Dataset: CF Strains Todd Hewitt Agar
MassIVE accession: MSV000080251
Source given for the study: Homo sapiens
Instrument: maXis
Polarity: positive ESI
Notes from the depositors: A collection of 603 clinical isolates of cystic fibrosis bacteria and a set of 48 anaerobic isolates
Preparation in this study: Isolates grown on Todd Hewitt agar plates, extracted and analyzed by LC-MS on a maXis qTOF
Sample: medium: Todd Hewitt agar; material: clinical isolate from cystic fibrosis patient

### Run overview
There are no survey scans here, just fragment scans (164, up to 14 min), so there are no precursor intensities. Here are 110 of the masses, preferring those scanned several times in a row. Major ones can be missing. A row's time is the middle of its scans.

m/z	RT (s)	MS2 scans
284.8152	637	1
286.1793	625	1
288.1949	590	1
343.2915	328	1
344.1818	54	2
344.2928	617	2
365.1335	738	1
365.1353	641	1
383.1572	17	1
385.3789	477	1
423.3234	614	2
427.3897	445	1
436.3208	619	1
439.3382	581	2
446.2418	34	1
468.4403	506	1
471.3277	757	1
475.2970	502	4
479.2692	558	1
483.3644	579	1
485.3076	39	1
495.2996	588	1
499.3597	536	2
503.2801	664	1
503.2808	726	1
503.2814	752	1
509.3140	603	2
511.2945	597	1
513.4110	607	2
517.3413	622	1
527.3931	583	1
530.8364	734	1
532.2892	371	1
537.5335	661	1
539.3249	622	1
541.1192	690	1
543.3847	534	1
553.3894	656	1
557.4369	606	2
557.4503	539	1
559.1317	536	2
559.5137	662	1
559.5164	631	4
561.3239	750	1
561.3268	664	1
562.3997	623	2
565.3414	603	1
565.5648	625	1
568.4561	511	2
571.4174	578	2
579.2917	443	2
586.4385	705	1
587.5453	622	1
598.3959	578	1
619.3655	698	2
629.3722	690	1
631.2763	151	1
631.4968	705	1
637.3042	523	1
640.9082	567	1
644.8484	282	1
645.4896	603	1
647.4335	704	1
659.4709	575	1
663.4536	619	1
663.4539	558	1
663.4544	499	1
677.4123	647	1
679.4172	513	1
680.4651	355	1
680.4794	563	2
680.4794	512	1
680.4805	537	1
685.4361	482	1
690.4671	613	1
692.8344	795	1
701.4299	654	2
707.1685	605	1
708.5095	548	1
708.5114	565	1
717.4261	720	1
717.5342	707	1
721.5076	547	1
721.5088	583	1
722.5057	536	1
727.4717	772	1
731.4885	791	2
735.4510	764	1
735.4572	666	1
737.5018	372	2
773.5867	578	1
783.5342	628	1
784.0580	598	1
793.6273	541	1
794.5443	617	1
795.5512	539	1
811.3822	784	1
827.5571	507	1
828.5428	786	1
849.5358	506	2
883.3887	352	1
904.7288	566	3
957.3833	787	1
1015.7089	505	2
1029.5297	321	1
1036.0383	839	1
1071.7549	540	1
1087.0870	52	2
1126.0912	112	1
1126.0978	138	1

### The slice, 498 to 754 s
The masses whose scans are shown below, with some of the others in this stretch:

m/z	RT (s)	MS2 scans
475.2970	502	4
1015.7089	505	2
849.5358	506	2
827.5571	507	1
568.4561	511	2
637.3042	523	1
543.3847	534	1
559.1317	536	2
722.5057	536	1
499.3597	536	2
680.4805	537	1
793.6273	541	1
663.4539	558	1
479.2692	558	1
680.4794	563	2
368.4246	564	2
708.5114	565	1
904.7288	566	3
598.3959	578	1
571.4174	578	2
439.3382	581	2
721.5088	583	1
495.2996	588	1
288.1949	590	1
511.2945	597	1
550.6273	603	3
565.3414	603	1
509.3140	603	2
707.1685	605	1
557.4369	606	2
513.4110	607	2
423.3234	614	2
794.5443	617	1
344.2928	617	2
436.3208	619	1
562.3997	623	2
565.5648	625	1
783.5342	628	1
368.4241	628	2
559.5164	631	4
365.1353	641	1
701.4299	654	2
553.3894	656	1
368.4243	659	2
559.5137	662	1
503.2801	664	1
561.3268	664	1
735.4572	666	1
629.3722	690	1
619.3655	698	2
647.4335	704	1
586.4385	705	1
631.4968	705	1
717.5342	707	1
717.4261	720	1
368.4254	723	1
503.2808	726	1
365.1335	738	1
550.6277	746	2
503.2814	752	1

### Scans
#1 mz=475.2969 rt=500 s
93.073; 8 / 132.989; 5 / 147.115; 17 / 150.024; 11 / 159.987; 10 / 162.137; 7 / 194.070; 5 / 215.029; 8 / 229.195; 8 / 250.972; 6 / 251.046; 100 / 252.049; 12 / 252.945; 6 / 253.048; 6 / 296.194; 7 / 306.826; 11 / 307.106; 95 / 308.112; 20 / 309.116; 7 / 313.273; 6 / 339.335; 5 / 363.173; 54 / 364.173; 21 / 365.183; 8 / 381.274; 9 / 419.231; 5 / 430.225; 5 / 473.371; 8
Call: Best ion formula, uncertain: C28H44O4P+. A better scan would help confirm this. Estimated probability 0.81.
Candidates for C28H43O4P [M+H]+, with the chance of each: CC(C)(C)CC(C)(C)c1ccc(OP(=O)(O)Oc2ccc(C(C)(C)CC(C)(C)C)cc2)cc1, p=15%; bis(4-tert-butylphenyl) 2-ethylhexyl phosphate, CCCCC(CC)COP(=O)(Oc1ccc(C(C)(C)C)cc1)Oc1ccc(C(C)(C)C)cc1, p=10%; bis(2,4-ditert-butylphenyl) hydrogen phosphate, CC(C)(C)c1ccc(OP(=O)(O)Oc2ccc(C(C)(C)C)cc2C(C)(C)C)c(C(C)(C)C)c1, p=6%; bis(4-octylphenyl) hydrogen phosphate, CCCCCCCCc1ccc(OP(=O)(O)Oc2ccc(CCCCCCCC)cc2)cc1, p=3%; other, p=66%
Assigned peaks: 229.195 C17H25+; 307.106 C16H20O4P+; 363.173 C20H28O4P+; 365.183 C20H30O4P+; 419.231 C24H36O4P+ (loss of C4H8)

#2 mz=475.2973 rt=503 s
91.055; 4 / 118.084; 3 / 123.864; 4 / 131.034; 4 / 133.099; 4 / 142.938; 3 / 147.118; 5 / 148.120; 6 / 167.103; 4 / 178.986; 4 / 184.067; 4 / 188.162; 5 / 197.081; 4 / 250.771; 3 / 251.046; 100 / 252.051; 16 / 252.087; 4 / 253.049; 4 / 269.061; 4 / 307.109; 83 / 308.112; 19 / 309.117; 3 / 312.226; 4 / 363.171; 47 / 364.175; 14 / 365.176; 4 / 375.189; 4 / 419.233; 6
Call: Ion C28H44O4P+, likely [M+H]+ of C28H43O4P; structure open. Estimated probability 0.86.
Assigned peaks: 147.118 C11H15+; 251.046 C12H12O4P+; 307.109 C16H20O4P+; 363.171 C20H28O4P+; 419.233 C24H36O4P+ (loss of C4H8)

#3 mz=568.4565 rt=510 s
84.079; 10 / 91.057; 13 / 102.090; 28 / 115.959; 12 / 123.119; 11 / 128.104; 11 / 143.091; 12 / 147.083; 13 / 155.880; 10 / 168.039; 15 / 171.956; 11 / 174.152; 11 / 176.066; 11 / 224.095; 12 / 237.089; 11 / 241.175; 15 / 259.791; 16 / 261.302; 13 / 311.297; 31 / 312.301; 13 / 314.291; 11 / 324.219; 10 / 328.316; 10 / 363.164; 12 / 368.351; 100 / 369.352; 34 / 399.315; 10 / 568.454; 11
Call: Best ion formula, uncertain: C33H62NO6+. A better scan would help confirm this. Much of the strong signal is not assigned to this ion.

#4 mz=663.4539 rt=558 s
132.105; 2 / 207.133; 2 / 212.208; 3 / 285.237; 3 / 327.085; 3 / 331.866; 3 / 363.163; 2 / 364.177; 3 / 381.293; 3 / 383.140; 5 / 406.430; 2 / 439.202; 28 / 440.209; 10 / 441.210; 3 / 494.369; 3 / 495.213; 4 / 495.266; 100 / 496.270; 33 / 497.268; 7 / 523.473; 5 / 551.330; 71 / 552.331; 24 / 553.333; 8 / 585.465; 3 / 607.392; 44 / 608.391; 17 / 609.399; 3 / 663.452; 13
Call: [M+H]+, C42H63O4P, CC(C)(C)c1ccc(OP(=O)(Oc2ccc(C(C)(C)C)cc2C(C)(C)C)Oc2ccc(C(C)(C)C)cc2C(C)(C)C)c(C(C)(C)C)c1, Tris(2,4-di-tert-butylphenyl)phosphate [level 2].
Assigned peaks: 383.140 C22H24O4P+; 439.202 C26H32O4P+; 495.266 C30H40O4P+; 551.330 C34H48O4P+; 607.392 C38H56O4P+ (loss of C4H8); 663.452 precursor

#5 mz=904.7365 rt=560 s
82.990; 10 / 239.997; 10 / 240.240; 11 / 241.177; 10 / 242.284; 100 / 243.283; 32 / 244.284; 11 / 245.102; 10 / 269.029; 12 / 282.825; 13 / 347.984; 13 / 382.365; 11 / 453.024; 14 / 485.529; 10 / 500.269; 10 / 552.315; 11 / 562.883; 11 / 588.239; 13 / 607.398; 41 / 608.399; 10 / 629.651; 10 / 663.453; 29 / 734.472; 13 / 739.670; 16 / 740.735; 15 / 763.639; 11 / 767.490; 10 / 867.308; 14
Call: Best ion formula, uncertain: C58H98NO6+.

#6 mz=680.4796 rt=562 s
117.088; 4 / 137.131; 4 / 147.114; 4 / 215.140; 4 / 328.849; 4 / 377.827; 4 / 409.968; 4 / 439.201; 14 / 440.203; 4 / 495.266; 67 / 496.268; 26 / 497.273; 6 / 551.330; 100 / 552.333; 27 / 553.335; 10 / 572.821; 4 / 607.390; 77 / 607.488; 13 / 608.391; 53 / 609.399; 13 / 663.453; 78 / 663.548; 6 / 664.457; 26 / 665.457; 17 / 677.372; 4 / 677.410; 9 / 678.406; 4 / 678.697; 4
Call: Appears at about the same time as scan 4, and the two masses fit one molecule, C42H63O4P, as [M+H]+ there and [M+NH4]+ here. [M+NH4]+ of C42H63O4P; probably Tris(2,4-di-tert-butylphenyl)phosphate, CC(C)(C)c1ccc(OP(=O)(Oc2ccc(C(C)(C)C)cc2C(C)(C)C)Oc2ccc(C(C)(C)C)cc2C(C)(C)C)c(C(C)(C)C)c1 or a near isomer. Estimated probability 0.83.
Candidates for C42H63O4P [M+NH4]+, with the chance of each: Tris(2,4-di-tert-butylphenyl)phosphate, CC(C)(C)c1ccc(OP(=O)(Oc2ccc(C(C)(C)C)cc2C(C)(C)C)Oc2ccc(C(C)(C)C)cc2C(C)(C)C)c(C(C)(C)C)c1, p=49%; other, p=51%
Assigned peaks: 439.201 C26H32O4P+; 495.266 C30H40O4P+; 551.330 C34H48O4P+; 607.390 C38H56O4P+ (loss of C4H11N); 663.453 C42H64O4P+ (loss of NH3)

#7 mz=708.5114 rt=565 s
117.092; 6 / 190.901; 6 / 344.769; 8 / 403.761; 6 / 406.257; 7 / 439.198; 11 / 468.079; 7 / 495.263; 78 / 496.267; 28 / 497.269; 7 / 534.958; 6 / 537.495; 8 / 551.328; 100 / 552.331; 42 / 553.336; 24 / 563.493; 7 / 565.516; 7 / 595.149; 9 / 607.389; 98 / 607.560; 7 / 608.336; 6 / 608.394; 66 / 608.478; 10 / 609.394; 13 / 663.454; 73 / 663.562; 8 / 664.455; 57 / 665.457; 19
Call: Neutral losses: C2H7N to 663.454. By mass alone: 117.092 C6H13O2+.

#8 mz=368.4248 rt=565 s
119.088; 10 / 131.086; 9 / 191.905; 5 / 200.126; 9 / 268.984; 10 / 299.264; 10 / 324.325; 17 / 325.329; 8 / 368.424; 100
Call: Best ion formula, uncertain: C25H54N+.

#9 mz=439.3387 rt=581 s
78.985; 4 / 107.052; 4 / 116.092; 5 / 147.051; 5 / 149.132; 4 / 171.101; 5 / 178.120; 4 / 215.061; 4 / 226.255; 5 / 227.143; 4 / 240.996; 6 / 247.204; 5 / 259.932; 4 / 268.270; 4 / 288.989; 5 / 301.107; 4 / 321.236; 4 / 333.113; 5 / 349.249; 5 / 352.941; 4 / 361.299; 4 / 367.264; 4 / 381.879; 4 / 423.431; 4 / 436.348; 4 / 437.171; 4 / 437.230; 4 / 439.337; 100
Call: Best ion formula, uncertain: C24H48NaO5+. This ion alone may not settle the call.

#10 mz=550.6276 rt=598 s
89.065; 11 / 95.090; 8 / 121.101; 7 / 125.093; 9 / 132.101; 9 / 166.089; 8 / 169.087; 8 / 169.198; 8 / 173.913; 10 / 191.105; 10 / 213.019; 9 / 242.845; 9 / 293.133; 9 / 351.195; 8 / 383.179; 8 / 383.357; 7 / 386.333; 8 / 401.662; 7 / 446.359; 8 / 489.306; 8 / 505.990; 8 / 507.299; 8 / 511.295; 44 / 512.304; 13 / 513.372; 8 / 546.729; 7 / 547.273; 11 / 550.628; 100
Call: Best ion formula, uncertain: C38H80N+.

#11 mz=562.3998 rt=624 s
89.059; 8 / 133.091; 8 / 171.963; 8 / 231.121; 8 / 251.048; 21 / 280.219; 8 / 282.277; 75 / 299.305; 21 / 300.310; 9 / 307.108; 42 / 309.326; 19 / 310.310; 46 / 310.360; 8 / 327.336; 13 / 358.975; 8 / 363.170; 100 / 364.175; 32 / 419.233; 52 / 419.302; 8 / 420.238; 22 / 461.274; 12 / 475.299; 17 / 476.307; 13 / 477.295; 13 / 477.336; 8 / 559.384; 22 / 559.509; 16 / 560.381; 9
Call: Best ion formula, uncertain: C33H57NO4P+. Estimated probability 0.70.
Assigned peaks: 282.277 C18H36NO+; 310.310 C20H40NO+; 363.170 C20H28O4P+; 419.233 C24H36O4P+; 475.299 C28H44O4P+ (loss of C5H13N)

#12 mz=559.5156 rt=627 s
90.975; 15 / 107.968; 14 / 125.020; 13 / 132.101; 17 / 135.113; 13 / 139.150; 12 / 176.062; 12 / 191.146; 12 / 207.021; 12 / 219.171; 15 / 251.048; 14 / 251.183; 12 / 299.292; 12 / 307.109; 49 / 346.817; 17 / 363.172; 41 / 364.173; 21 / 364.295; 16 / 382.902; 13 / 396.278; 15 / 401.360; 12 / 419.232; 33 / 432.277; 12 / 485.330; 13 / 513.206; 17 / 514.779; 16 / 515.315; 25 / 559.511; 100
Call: Best ion formula, uncertain: C34H68N2NaO2+. This ion alone may not settle the call. Much of the strong signal is not assigned to this ion.

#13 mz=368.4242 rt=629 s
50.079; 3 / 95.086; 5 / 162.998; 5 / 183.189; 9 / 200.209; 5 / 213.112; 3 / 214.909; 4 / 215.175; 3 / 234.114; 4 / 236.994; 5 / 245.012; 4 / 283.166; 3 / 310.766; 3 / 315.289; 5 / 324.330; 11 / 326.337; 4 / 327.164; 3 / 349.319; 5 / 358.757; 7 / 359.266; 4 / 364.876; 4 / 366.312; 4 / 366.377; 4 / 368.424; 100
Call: Best ion formula, uncertain: C25H54N+. A better scan would help confirm this.

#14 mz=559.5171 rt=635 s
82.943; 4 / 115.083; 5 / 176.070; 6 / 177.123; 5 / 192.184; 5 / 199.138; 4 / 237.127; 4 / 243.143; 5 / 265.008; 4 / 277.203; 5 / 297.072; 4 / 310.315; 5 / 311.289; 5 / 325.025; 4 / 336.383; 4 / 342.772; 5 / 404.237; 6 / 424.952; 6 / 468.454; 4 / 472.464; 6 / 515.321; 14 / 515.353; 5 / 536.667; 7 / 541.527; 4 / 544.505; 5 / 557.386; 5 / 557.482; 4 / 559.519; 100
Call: Best ion formula, uncertain: C34H68N2NaO2+. This ion alone may not settle the call.

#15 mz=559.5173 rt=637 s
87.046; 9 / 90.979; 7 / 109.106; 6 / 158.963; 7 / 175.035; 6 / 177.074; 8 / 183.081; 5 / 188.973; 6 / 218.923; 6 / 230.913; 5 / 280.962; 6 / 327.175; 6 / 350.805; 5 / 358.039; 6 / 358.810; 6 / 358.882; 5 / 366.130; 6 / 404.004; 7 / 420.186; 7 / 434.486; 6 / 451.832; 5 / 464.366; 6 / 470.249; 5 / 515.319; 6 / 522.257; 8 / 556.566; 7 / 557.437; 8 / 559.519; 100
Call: Best ion formula, uncertain: C34H68N2NaO2+. This ion alone may not settle the call.

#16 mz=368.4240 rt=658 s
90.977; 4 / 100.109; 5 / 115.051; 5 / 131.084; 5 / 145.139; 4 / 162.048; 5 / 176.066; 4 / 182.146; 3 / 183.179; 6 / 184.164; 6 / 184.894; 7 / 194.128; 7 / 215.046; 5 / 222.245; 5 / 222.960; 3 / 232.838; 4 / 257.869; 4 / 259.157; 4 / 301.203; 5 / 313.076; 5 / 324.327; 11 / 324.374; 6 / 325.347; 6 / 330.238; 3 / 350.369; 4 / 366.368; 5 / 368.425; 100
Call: Best ion formula, uncertain: C25H54N+. A better scan would help confirm this.

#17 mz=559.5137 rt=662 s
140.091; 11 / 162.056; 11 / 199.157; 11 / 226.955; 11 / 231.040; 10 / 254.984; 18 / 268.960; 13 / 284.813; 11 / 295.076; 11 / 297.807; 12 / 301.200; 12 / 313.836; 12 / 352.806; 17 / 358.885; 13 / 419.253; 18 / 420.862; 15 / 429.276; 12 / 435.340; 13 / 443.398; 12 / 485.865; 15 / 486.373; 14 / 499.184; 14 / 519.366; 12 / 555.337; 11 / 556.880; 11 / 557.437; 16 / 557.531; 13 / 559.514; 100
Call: Best ion formula, uncertain: C34H68N2NaO2+. This ion alone may not settle the call.

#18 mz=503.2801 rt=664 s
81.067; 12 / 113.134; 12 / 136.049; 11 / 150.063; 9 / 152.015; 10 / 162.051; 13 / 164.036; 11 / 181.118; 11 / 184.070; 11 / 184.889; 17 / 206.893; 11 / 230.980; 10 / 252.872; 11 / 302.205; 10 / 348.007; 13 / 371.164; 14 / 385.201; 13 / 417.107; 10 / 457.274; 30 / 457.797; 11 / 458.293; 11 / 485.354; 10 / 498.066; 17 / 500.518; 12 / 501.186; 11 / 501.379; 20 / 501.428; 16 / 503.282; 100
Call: Neutral losses: CH2O2 to 457.274.

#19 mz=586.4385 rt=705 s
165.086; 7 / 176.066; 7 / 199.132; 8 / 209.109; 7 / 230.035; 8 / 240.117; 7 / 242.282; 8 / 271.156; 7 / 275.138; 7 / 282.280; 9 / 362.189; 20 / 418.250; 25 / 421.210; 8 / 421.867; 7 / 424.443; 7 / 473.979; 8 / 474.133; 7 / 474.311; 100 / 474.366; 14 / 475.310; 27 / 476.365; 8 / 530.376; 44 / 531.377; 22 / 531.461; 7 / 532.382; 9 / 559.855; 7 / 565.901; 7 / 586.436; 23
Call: Ion C36H61NO3P+, likely [M+H]+ of C36H60NO3P; structure open. A better scan would help confirm this. Estimated probability 0.73.
Assigned peaks: 242.282 C16H36N+; 362.189 C20H29NO3P+; 418.250 C24H37NO3P+; 474.311 C28H45NO3P+; 530.376 C32H53NO3P+ (loss of C4H8); 586.436 precursor

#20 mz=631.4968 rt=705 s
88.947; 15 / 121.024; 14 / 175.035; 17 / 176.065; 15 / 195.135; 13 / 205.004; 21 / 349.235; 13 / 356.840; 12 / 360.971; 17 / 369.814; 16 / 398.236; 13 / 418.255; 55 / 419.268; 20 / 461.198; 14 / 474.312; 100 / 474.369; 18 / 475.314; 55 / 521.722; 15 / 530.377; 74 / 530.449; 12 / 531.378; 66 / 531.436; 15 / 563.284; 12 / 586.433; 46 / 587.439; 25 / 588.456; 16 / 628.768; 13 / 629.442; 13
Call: Unknown.

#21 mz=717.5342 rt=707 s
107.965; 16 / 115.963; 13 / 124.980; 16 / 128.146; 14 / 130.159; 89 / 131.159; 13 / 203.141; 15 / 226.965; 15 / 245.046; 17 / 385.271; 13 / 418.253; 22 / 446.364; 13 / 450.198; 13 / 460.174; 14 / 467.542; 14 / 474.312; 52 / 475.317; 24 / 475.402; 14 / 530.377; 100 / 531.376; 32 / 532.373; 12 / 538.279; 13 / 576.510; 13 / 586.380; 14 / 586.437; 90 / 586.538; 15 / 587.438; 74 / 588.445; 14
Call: Neutral losses: C2H8NO4P to 576.510. By mass alone: 130.159 C8H20N+.

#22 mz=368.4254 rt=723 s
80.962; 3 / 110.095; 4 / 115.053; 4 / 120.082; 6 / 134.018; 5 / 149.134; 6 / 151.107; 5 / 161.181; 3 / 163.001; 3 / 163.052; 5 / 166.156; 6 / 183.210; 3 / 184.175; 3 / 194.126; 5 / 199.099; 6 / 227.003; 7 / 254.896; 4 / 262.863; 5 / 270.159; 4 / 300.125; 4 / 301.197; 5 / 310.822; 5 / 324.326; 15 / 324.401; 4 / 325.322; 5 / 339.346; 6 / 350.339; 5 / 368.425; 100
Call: Best ion formula, uncertain: C25H54N+. A better scan would help confirm this.

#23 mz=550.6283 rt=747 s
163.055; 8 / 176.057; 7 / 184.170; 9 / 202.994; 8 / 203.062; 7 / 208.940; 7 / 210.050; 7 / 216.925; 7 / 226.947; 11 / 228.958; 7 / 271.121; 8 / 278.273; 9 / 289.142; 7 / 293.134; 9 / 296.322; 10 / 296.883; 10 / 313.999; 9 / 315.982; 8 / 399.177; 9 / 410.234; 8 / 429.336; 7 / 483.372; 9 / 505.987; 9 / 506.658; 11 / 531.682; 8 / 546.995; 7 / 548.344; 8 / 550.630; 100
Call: Best ion formula, uncertain: C38H80N+.

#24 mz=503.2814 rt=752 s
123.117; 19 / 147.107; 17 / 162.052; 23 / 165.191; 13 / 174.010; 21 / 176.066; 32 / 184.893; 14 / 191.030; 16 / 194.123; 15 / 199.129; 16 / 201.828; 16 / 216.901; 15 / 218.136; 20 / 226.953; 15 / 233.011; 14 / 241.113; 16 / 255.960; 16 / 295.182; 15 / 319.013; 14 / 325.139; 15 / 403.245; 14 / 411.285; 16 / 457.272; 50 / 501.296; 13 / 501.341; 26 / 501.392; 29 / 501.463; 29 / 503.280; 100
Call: Neutral losses: CH2O2 to 457.272. By mass alone: 123.117 C9H15+.

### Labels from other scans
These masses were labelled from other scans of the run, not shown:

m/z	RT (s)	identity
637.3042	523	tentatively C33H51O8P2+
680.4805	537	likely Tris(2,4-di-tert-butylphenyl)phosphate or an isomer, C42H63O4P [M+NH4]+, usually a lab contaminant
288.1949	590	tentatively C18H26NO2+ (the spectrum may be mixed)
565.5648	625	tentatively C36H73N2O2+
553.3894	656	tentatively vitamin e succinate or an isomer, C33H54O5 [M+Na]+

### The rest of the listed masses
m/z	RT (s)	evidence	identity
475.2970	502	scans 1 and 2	probably C28H43O4P [M+H]+
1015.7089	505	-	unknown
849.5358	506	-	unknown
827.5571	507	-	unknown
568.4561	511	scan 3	tentatively C33H62NO6+ (the spectrum may be mixed)
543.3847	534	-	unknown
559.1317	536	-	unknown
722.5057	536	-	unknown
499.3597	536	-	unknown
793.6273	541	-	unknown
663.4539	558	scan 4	putatively Tris(2,4-di-tert-butylphenyl)phosphate, C42H63O4P [M+H]+, usually a lab contaminant
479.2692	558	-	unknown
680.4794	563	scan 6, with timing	probably [M+NH4]+ of the molecule that gives 663.4539 (putatively Tris(2,4-di-tert-butylphenyl)phosphate), usually a lab contaminant
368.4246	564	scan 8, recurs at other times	tentatively C25H54N+ (perhaps background, or a peak's tail)
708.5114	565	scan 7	unknown
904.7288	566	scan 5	tentatively C58H98NO6+
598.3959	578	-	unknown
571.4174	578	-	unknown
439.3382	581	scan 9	tentatively C24H48NaO5+
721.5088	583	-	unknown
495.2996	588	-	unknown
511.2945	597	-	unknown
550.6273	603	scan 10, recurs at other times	tentatively C38H80N+ (perhaps background, or a peak's tail)
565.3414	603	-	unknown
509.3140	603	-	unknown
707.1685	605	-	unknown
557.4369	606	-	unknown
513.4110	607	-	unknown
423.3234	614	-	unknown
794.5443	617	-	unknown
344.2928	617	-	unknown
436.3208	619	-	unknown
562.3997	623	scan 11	tentatively C33H57NO4P+
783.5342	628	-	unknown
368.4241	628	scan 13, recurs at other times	tentatively C25H54N+ (perhaps background, or a peak's tail)
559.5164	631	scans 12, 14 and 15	tentatively C34H68N2NaO2+ (the spectrum may be mixed)
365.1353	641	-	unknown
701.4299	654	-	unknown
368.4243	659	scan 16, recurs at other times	tentatively C25H54N+ (perhaps background, or a peak's tail)
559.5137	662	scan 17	tentatively C34H68N2NaO2+
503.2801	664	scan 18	unknown
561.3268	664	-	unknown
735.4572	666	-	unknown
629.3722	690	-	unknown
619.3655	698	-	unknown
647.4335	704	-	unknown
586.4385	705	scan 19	probably C36H60NO3P [M+H]+
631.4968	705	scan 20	unknown
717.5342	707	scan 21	unknown
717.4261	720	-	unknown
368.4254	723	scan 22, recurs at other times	tentatively C25H54N+ (perhaps background, or a peak's tail)
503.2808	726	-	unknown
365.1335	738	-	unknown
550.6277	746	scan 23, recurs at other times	tentatively C38H80N+ (perhaps background, or a peak's tail)
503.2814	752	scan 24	unknown

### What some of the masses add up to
- At 558 s, 2 masses probably come from one molecule, putatively Tris(2,4-di-tert-butylphenyl)phosphate (C42H63O4P), usually a lab contaminant: 663.4539 [M+H]+ and 680.4794 [M+NH4]+.